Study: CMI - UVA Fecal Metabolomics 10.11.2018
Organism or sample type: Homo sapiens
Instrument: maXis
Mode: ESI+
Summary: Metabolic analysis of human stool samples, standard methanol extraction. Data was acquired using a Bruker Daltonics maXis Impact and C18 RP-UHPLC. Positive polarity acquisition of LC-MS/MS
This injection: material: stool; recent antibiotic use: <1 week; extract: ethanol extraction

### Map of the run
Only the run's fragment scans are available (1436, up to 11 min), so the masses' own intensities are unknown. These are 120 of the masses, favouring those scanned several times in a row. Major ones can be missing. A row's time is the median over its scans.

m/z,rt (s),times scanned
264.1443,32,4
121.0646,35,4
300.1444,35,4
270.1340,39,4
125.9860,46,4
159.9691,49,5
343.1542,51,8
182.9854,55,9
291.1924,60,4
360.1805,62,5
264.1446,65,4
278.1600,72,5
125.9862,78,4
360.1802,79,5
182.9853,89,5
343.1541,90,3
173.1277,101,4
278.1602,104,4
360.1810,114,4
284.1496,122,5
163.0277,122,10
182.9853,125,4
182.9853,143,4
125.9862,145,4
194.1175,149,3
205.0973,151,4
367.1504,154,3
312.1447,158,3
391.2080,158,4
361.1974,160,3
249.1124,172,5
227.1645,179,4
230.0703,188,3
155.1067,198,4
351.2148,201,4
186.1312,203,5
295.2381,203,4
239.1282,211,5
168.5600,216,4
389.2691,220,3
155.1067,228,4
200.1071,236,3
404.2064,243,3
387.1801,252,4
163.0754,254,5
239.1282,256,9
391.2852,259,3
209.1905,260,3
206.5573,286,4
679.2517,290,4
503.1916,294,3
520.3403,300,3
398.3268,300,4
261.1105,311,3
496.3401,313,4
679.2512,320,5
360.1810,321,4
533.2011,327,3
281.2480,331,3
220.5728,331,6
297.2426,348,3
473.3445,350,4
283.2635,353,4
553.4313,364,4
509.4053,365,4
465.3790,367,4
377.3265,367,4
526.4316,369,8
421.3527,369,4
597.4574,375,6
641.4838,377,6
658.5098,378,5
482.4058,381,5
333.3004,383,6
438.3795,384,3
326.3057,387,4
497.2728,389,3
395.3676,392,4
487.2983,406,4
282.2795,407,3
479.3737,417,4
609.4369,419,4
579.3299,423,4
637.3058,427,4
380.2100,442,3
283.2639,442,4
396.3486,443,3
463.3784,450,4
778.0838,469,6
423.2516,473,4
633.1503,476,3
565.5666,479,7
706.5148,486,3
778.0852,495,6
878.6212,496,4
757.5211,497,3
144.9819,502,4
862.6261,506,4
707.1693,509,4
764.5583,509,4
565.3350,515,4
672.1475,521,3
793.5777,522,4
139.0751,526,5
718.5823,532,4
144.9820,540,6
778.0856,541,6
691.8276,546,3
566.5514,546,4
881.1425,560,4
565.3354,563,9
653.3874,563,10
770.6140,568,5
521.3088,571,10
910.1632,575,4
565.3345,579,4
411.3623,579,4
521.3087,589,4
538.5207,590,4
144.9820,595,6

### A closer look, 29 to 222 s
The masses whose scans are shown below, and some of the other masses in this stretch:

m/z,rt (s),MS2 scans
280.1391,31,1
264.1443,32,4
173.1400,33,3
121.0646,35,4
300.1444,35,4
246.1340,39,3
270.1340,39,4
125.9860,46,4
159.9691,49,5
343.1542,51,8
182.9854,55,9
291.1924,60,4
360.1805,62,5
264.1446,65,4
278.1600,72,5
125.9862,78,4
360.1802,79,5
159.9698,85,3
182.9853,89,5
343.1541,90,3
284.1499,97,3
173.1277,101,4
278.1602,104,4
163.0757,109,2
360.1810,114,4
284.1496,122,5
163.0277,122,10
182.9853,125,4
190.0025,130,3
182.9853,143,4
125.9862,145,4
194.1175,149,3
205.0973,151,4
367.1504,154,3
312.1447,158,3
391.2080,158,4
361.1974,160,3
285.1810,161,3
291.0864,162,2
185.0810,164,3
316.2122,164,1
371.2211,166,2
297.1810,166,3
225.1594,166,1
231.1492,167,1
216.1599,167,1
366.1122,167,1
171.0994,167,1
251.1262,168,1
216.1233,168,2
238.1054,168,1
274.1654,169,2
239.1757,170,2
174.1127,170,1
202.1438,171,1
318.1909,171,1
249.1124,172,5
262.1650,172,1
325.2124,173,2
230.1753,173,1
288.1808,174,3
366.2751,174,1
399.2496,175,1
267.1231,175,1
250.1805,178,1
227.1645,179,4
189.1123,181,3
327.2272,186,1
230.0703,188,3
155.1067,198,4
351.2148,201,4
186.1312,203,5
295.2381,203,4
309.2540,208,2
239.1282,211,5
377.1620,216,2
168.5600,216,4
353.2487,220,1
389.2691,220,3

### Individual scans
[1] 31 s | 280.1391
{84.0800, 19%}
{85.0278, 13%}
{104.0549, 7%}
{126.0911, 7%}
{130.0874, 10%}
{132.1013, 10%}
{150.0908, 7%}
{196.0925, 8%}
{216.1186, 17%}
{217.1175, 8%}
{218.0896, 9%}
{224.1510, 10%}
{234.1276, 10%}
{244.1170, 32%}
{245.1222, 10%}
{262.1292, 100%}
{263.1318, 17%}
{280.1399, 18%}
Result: Tentative composition C11H22NO7+.
Possible structures for C11H21NO7 [M+H]+ (probability):
- CC(C)C(NCC(=O)C(O)C(O)C(O)CO)C(=O)O (31%)
- N-(1-Deoxy-1-fructosyl)valine, CC(C)C(NCC1(O)OC(CO)C(O)C1O)C(=O)O (17%)
- N-(1-deoxy-fructopyranos-1-yl)-valine betaine, CC(C)C(NCC1(O)OCC(O)C(O)C1O)C(=O)O (14%)
- none of these (38%)
Peaks:
- 280.1399 = C11H22NO7+ (precursor)
- 262.1292 = C11H20NO6+ (H2O lost)
- 244.1170 = C11H18NO5+ (2 H2O lost)
- 150.0908 = C9H12NO+
- 132.1013 = C6H14NO2+ (C5H8O5 lost)
- 126.0911 = C7H12NO+ (C4H10O6 lost)
- 85.0278 = C4H5O2+ (C7H17NO5 lost)
- 84.0800 = C5H10N+ (C6H12O7 lost)

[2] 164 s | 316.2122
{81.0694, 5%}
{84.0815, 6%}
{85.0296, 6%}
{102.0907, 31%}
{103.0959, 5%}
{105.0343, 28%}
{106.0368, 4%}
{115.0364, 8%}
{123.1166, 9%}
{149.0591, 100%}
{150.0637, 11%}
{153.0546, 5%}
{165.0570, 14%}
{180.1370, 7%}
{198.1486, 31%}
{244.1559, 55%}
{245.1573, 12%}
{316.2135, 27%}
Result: Tentative composition C16H30NO5+. A better scan would help confirm this.
Possible structures (probability):
- COC(=O)CCC(=O)OCCN1C(C)(C)CC(O)CC1(C)C as [M+H]+ (32%)
- CCCCCC(=O)CCC1C(O)CC(=O)C1CCC(=O)O as [M+NH4]+ (4%)
- C=C(CC(=O)OC)OOCCN1C(C)(C)CC(O)CC1(C)C as [M+H]+ (3%)
- COC(=O)CCC(=O)OCCN1C(C)(C)CCC(O)C1(C)C as [M+H]+ (3%)
- none of these (58%)
Peaks:
- 316.2135 = C16H30NO5+ (precursor)
- 198.1486 = C11H20NO2+ (C5H10O3 lost)
- 180.1370 = C11H18NO+ (C5H12O4 lost)
- 153.0546 = C8H9O3+
- 149.0591 = C9H9O2+
- 123.1166 = C9H15+ (C7H15NO5 lost)
- 102.0907 = C5H12NO+
- 84.0815 = C5H10N+
- 81.0694 = C6H9+

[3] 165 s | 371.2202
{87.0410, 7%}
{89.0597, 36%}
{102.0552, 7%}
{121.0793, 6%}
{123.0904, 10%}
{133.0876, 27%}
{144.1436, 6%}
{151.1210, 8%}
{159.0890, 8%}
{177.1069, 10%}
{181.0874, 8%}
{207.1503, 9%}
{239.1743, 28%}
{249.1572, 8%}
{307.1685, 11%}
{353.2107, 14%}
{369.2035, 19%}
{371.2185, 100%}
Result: By mass alone: 102.0552 C4H8NO2+, 89.0597 C4H9O2+. Possible markers: 89.0597 (polyethylene glycol unit). No confident formula. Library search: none.

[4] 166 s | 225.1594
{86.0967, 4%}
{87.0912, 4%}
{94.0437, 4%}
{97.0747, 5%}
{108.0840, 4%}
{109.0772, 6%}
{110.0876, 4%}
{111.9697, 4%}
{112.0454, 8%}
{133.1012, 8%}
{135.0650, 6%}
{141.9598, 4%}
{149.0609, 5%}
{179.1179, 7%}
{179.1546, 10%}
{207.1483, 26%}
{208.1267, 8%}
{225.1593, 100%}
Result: Tentative composition C12H21N2O2+.

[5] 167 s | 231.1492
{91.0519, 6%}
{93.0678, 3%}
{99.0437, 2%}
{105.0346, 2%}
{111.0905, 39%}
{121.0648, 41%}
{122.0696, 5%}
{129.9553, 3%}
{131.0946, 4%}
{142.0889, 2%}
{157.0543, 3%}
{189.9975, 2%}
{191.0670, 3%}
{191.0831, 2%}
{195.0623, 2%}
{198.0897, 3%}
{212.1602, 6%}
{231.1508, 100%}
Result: By mass alone: 121.0648 C8H9O+. No confident formula. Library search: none.

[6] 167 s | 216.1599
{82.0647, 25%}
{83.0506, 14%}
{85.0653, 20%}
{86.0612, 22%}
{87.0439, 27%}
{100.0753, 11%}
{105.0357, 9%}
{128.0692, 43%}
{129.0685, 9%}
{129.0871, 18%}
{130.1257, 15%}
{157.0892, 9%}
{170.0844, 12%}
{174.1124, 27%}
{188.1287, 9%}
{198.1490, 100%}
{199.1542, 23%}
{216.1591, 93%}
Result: The ion is C11H22NO3+.
Peaks:
- 216.1591 = C11H22NO3+ (precursor)
- 198.1490 = C11H20NO2+ (H2O lost)
- 188.1287 = C9H18NO3+ (C2H4 lost)
- 174.1124 = C8H16NO3+ (C3H6 lost)
- 100.0753 = C5H10NO+ (C6H12O2 lost)
- 87.0439 = C4H7O2+ (C7H15NO lost)
- 85.0653 = C5H9O+ (C6H13NO2 lost)
- 82.0647 = C5H8N+ (C6H14O3 lost)

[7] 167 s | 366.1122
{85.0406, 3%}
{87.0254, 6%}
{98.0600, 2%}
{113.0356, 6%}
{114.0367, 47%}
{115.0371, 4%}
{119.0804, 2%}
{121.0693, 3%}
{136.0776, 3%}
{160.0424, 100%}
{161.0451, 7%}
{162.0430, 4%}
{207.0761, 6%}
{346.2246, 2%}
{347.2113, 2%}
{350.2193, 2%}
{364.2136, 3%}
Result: C16H20N3O5S+; most likely C16H19N3O5S as [M+H]+. No structure assigned. Class: Peptidomimetics.
Possible structures for C16H19N3O5S [M+H]+ (probability):
- amoxicillin diketopiperazine, CC1(C)SC(C2NC(=O)C(c3ccc(O)cc3)NC2=O)NC1C(=O)O (18%)
- none of these (82%)
Peaks:
- 207.0761 = C10H11N2O3+ (C6H9NO2S lost)
- 160.0424 = C6H10NO2S+
- 114.0367 = C5H8NS+
- 87.0254 = C4H7S+

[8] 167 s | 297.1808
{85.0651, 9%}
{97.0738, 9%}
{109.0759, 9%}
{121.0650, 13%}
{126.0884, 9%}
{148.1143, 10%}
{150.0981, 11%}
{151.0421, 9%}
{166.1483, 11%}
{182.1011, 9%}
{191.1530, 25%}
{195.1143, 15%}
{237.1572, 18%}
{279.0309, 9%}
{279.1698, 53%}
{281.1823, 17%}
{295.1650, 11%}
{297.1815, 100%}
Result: C15H25N2O4+; most likely C15H24N2O4 as [M+H]+. No structure assigned.

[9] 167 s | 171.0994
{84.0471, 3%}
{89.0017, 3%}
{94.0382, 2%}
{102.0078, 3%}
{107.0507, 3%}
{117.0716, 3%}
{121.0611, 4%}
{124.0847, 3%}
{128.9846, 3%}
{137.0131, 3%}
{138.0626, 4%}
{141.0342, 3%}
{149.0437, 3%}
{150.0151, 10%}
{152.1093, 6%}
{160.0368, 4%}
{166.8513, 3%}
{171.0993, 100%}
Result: Tentative composition C7H16NaO3+. This ion alone may not settle the call.

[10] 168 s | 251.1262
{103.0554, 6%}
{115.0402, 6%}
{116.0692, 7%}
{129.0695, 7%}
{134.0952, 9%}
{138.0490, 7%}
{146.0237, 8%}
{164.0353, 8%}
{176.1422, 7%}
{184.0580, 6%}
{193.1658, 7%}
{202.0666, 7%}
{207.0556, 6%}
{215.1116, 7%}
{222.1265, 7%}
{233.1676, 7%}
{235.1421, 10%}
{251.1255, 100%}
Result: Tentative composition C12H20NaO4+. This ion alone may not settle the call.

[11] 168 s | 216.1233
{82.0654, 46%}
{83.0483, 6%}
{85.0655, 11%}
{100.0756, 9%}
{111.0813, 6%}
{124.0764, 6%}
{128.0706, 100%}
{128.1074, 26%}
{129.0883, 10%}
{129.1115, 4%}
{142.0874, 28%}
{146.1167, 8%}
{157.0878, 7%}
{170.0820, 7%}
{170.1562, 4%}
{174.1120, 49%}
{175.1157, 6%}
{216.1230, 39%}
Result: The ion is C10H18NO4+.
Peaks:
- 216.1230 = C10H18NO4+ (precursor)
- 174.1120 = C8H16NO3+ (C2H2O lost)
- 146.1167 = C7H16NO2+ (C3H2O2 lost)
- 128.1074 = C7H14NO+ (C3H4O3 lost)
- 128.0706 = C6H10NO2+ (C4H8O2 lost)
- 124.0764 = C7H10NO+ (C3H8O3 lost)
- 111.0813 = C7H11O+ (C3H7NO3 lost)
- 100.0756 = C5H10NO+ (C5H8O3 lost)
- 85.0655 = C5H9O+ (C5H9NO3 lost)
- 83.0483 = C5H7O+ (C5H11NO3 lost)
- 82.0654 = C5H8N+ (C5H10O4 lost)

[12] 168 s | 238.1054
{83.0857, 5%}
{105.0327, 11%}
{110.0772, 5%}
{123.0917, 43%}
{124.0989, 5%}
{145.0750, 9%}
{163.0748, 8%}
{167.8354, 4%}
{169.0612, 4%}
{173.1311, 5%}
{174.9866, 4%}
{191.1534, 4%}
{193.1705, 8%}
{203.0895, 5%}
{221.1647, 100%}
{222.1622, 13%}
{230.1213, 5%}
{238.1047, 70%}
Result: The ion is C10H17NNaO4+. This ion alone may not settle the call. Some main peaks are unassigned, so the spectrum may be mixed.

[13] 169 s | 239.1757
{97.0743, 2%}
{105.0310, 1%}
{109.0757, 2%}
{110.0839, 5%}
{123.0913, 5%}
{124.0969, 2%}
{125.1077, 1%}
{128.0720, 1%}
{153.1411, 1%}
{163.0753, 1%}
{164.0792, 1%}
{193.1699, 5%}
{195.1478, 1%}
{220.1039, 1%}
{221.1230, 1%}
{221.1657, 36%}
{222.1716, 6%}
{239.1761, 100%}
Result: The ion is C13H23N2O2+. A better scan would help confirm this.

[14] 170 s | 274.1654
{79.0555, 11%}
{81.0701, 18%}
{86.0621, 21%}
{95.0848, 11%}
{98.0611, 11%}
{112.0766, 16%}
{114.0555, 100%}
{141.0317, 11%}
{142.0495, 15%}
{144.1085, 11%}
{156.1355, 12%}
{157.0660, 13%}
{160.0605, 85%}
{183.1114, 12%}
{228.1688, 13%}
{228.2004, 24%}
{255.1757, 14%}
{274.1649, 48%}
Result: C13H24NO5+; most likely C13H23NO5 as [M+H]+. No structure assigned.
Peaks:
- 274.1649 = C13H24NO5+ (precursor)
- 160.0605 = C6H10NO4+ (C7H14O lost)
- 142.0495 = C6H8NO3+ (C7H16O2 lost)
- 114.0555 = C5H8NO2+ (C8H16O3 lost)
- 95.0848 = C7H11+ (C6H13NO5 lost)
- 81.0701 = C6H9+ (C7H15NO5 lost)

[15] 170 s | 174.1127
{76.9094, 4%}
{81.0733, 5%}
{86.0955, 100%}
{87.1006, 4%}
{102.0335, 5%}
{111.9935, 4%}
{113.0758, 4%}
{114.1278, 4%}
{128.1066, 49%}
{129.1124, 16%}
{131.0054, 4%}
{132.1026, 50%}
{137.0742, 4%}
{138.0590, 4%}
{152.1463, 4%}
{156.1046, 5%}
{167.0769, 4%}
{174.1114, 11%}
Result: [M+H]+ of C8H15NO3; a weak lead is N-acetyl-l-leucine, CC(=O)NC(CC(C)C)C(=O)O or something close to it. Class: Carboxylic acids and derivatives. A better scan would help confirm this.
Peaks:
- 132.1026 = C6H14NO2+ (C2H2O lost)
- 128.1066 = C7H14NO+ (CH2O2 lost)
- 86.0955 = C5H12N+ (C3H4O3 lost)

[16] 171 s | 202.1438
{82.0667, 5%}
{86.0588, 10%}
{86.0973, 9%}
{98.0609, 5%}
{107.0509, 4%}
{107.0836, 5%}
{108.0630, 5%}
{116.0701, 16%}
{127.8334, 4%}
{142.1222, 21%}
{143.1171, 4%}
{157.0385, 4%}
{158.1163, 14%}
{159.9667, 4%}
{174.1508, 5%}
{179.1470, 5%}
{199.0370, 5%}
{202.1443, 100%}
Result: The ion is C10H20NO3+.

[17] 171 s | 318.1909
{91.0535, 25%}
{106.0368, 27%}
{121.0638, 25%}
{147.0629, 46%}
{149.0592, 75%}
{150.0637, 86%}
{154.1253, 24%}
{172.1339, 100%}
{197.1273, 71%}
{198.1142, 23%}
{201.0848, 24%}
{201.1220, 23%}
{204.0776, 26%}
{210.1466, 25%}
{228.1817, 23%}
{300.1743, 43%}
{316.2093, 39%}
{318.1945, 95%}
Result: By mass alone: 91.0535 C7H7+. Possible markers: 91.0535 (benzyl or tropylium). No confident formula. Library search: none.

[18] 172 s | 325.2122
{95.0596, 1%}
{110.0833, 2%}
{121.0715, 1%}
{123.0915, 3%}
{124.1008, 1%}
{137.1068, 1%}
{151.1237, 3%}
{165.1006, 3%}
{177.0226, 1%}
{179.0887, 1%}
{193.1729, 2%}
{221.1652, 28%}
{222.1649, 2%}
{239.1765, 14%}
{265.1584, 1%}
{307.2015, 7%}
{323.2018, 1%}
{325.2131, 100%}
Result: The ion is C17H29N2O4+. A better scan would help confirm this.
Peaks:
- 325.2131 = C17H29N2O4+ (precursor)
- 307.2015 = C17H27N2O3+ (H2O lost)
- 221.1652 = C13H21N2O+ (C4H8O3 lost)
- 151.1237 = C9H15N2+ (C8H14O4 lost)
- 137.1068 = C8H13N2+ (C9H16O4 lost)
- 123.0915 = C7H11N2+
- 95.0596 = C5H7N2+

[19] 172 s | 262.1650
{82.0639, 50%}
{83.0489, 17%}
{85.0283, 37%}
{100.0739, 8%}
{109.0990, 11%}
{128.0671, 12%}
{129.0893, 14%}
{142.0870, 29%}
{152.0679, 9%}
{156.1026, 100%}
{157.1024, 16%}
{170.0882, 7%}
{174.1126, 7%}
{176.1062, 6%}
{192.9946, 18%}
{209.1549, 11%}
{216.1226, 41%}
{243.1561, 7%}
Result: C12H24NO5+; most likely C12H23NO5 as [M+H]+. No structure assigned. A better scan would help confirm this.
Peaks:
- 216.1226 = C10H18NO4+ (C2H6O lost)
- 176.1062 = C11H14NO+
- 174.1126 = C8H16NO3+ (C4H8O2 lost)
- 156.1026 = C8H14NO2+ (C4H10O3 lost)
- 142.0870 = C7H12NO2+ (C5H12O3 lost)
- 85.0283 = C4H5O2+ (C8H19NO3 lost)
- 83.0489 = C5H7O+ (C7H17NO4 lost)

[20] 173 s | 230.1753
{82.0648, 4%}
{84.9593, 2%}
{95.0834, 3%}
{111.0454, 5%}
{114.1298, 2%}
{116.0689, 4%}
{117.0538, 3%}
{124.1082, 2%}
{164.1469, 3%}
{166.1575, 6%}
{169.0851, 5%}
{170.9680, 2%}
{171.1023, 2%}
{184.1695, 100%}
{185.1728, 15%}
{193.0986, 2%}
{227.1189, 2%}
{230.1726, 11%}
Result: C12H24NO3+; most likely C12H23NO3 as [M+H]+. No structure assigned. Class: Carboxylic acids and derivatives. A better scan would help confirm this.
Peaks:
- 230.1726 = C12H24NO3+ (precursor)
- 184.1695 = C11H22NO+ (CH2O2 lost)

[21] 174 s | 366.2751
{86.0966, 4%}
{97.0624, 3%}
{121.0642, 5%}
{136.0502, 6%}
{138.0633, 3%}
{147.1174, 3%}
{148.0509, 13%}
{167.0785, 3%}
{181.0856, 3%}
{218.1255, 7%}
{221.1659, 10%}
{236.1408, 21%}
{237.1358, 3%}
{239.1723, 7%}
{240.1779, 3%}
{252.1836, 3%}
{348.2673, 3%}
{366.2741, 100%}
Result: By mass alone: 86.0966 C5H12N+. Possible markers: 86.0966 (leucine or isoleucine immonium). No confident formula. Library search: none.

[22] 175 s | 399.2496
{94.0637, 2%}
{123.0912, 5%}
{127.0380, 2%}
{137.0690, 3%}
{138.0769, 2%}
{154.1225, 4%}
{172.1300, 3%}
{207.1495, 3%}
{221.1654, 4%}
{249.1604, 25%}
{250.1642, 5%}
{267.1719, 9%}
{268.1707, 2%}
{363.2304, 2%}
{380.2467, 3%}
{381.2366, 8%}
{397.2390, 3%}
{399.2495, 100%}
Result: Tentative formulas, best first: C19H32N6NaO2+, score 0.53. The first would be C19H32N6O2 as [M+Na]+. Under C19H32N6NaO2+: assigned product ions: 381.2366 C19H30N6NaO+, 221.1654 C13H21N2O+, 207.1495 C12H19N2O+, 154.1225 C9H16NO+, 138.0769 C5H8N5+, 137.0690 C5H10N2NaO+, 123.0912 C7H11N2+. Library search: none.

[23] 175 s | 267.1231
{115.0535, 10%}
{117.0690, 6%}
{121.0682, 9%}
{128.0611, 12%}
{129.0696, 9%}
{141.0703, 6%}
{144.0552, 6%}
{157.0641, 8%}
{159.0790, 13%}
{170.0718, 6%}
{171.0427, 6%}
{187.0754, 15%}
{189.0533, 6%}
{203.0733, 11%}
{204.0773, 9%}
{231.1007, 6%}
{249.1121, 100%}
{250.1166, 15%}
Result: C14H19O5+; most likely C14H18O5 as [M+H]+. No structure assigned. A better scan would help confirm this.
Peaks:
- 249.1121 = C14H17O4+ (H2O lost)
- 231.1007 = C14H15O3+ (2 H2O lost)
- 189.0533 = C11H9O3+
- 187.0754 = C12H11O2+
- 157.0641 = C11H9O+
- 141.0703 = C11H9+
- 129.0696 = C10H9+ (C4H10O5 lost)
- 128.0611 = C10H8+•
- 117.0690 = C9H9+ (C5H10O5 lost)
- 115.0535 = C9H7+ (C5H12O5 lost)

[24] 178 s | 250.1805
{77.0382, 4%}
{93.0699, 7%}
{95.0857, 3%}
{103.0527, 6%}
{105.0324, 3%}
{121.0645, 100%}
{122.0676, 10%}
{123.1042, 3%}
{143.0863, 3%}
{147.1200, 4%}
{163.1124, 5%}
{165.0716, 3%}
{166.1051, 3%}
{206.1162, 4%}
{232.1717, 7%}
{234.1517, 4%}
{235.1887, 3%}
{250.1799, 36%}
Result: The ion is C15H24NO2+.
Peaks:
- 250.1799 = C15H24NO2+ (precursor)
- 163.1124 = C11H15O+ (C4H9NO lost)
- 121.0645 = C8H9O+ (C7H15NO lost)
- 93.0699 = C7H9+ (C8H15NO2 lost)
- 77.0382 = C6H5+ (C9H19NO2 lost)

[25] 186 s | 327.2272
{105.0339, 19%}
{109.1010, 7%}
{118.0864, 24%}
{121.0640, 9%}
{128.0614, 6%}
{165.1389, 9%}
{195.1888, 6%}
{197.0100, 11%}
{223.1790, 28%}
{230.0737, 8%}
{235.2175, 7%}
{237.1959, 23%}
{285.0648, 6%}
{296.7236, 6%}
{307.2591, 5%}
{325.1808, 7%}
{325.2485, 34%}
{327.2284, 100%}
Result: By mass alone: 165.1389 C10H17N2+, 118.0864 C5H12NO2+, 109.1010 C8H13+. No confident formula. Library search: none.

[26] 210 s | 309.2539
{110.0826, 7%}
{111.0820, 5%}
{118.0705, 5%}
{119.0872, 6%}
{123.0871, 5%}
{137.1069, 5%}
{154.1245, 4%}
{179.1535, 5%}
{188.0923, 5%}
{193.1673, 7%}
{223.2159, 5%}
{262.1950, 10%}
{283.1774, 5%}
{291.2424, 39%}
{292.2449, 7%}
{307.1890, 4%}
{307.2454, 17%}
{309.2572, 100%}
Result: Mass differences fit H2O to 291.2424. By mass alone: 137.1069 C8H13N2+. No confident formula. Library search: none.

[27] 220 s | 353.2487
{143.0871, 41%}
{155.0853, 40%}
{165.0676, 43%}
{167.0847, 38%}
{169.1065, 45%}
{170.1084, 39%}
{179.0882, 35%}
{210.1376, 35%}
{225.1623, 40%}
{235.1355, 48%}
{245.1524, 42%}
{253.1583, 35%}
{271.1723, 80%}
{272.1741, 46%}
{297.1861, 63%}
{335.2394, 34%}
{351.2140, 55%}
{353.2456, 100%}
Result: The ion is C24H33O2+. A better scan would help confirm this. Some main peaks are unassigned, so the spectrum may be mixed.

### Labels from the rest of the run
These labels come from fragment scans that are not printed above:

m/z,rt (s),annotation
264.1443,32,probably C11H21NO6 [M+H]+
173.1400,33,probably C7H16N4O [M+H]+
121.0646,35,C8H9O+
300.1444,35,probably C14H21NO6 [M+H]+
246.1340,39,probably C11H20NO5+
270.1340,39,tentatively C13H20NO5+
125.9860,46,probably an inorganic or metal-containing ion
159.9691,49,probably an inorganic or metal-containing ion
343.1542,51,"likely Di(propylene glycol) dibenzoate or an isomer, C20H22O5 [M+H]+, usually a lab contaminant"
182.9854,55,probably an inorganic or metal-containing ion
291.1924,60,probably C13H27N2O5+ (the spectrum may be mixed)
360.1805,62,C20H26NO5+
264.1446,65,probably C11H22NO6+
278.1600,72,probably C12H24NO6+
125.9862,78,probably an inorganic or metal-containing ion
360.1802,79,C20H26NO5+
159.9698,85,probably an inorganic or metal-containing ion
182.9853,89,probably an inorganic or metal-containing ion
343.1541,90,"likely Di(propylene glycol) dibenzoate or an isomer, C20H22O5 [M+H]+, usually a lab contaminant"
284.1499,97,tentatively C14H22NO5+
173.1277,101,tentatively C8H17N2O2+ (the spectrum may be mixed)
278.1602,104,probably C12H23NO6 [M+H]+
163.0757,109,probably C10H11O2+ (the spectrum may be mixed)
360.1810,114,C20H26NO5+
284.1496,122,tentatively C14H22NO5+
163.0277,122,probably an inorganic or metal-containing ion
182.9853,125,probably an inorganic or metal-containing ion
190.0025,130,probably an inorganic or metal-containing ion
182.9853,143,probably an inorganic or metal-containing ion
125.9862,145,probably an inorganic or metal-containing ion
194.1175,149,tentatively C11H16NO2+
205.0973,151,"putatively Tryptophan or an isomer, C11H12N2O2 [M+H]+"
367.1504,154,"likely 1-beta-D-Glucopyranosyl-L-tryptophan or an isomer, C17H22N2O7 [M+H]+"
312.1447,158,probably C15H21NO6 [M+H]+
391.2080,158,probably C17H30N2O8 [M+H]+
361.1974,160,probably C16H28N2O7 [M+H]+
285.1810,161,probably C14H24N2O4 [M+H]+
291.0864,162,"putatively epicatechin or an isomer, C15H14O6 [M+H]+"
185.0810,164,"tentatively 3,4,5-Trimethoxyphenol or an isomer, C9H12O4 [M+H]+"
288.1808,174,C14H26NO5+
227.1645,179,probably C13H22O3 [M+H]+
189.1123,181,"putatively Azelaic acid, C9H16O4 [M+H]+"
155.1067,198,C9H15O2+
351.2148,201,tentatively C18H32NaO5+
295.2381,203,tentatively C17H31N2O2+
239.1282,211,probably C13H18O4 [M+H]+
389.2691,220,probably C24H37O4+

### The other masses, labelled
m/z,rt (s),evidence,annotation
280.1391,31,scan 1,tentatively C11H22NO7+
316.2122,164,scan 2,tentatively C16H30NO5+
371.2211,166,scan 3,unknown
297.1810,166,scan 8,probably C15H24N2O4 [M+H]+
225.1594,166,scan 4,tentatively C12H21N2O2+
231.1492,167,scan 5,unknown
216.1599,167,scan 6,C11H22NO3+
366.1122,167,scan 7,probably C16H19N3O5S [M+H]+
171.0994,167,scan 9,tentatively C7H16NaO3+
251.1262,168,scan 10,tentatively C12H20NaO4+
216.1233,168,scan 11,C10H18NO4+
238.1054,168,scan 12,probably C10H17NNaO4+ (the spectrum may be mixed)
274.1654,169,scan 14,probably C13H23NO5 [M+H]+
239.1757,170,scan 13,probably C13H23N2O2+
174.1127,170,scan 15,"tentatively N-acetyl-l-leucine or an isomer, C8H15NO3 [M+H]+"
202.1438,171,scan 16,probably C10H20NO3+
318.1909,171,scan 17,unknown
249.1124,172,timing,probably [M+H-H2O]+ of the molecule that gives 267.1231 (C14H18O5)
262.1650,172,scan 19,probably C12H23NO5 [M+H]+
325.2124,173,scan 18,probably C17H29N2O4+
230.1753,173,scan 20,probably C12H23NO3 [M+H]+
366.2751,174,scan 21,unknown
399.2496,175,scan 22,unknown
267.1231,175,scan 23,probably C14H18O5 [M+H]+
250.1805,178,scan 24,C15H24NO2+
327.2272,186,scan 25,unknown
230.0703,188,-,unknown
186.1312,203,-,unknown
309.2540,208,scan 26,unknown
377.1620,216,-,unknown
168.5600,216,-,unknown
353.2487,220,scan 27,probably C24H33O2+ (the spectrum may be mixed)

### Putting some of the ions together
- At 175 s, 2 masses probably come from one molecule, C14H18O5: 267.1231 [M+H]+ and 249.1124 [M+H-H2O]+.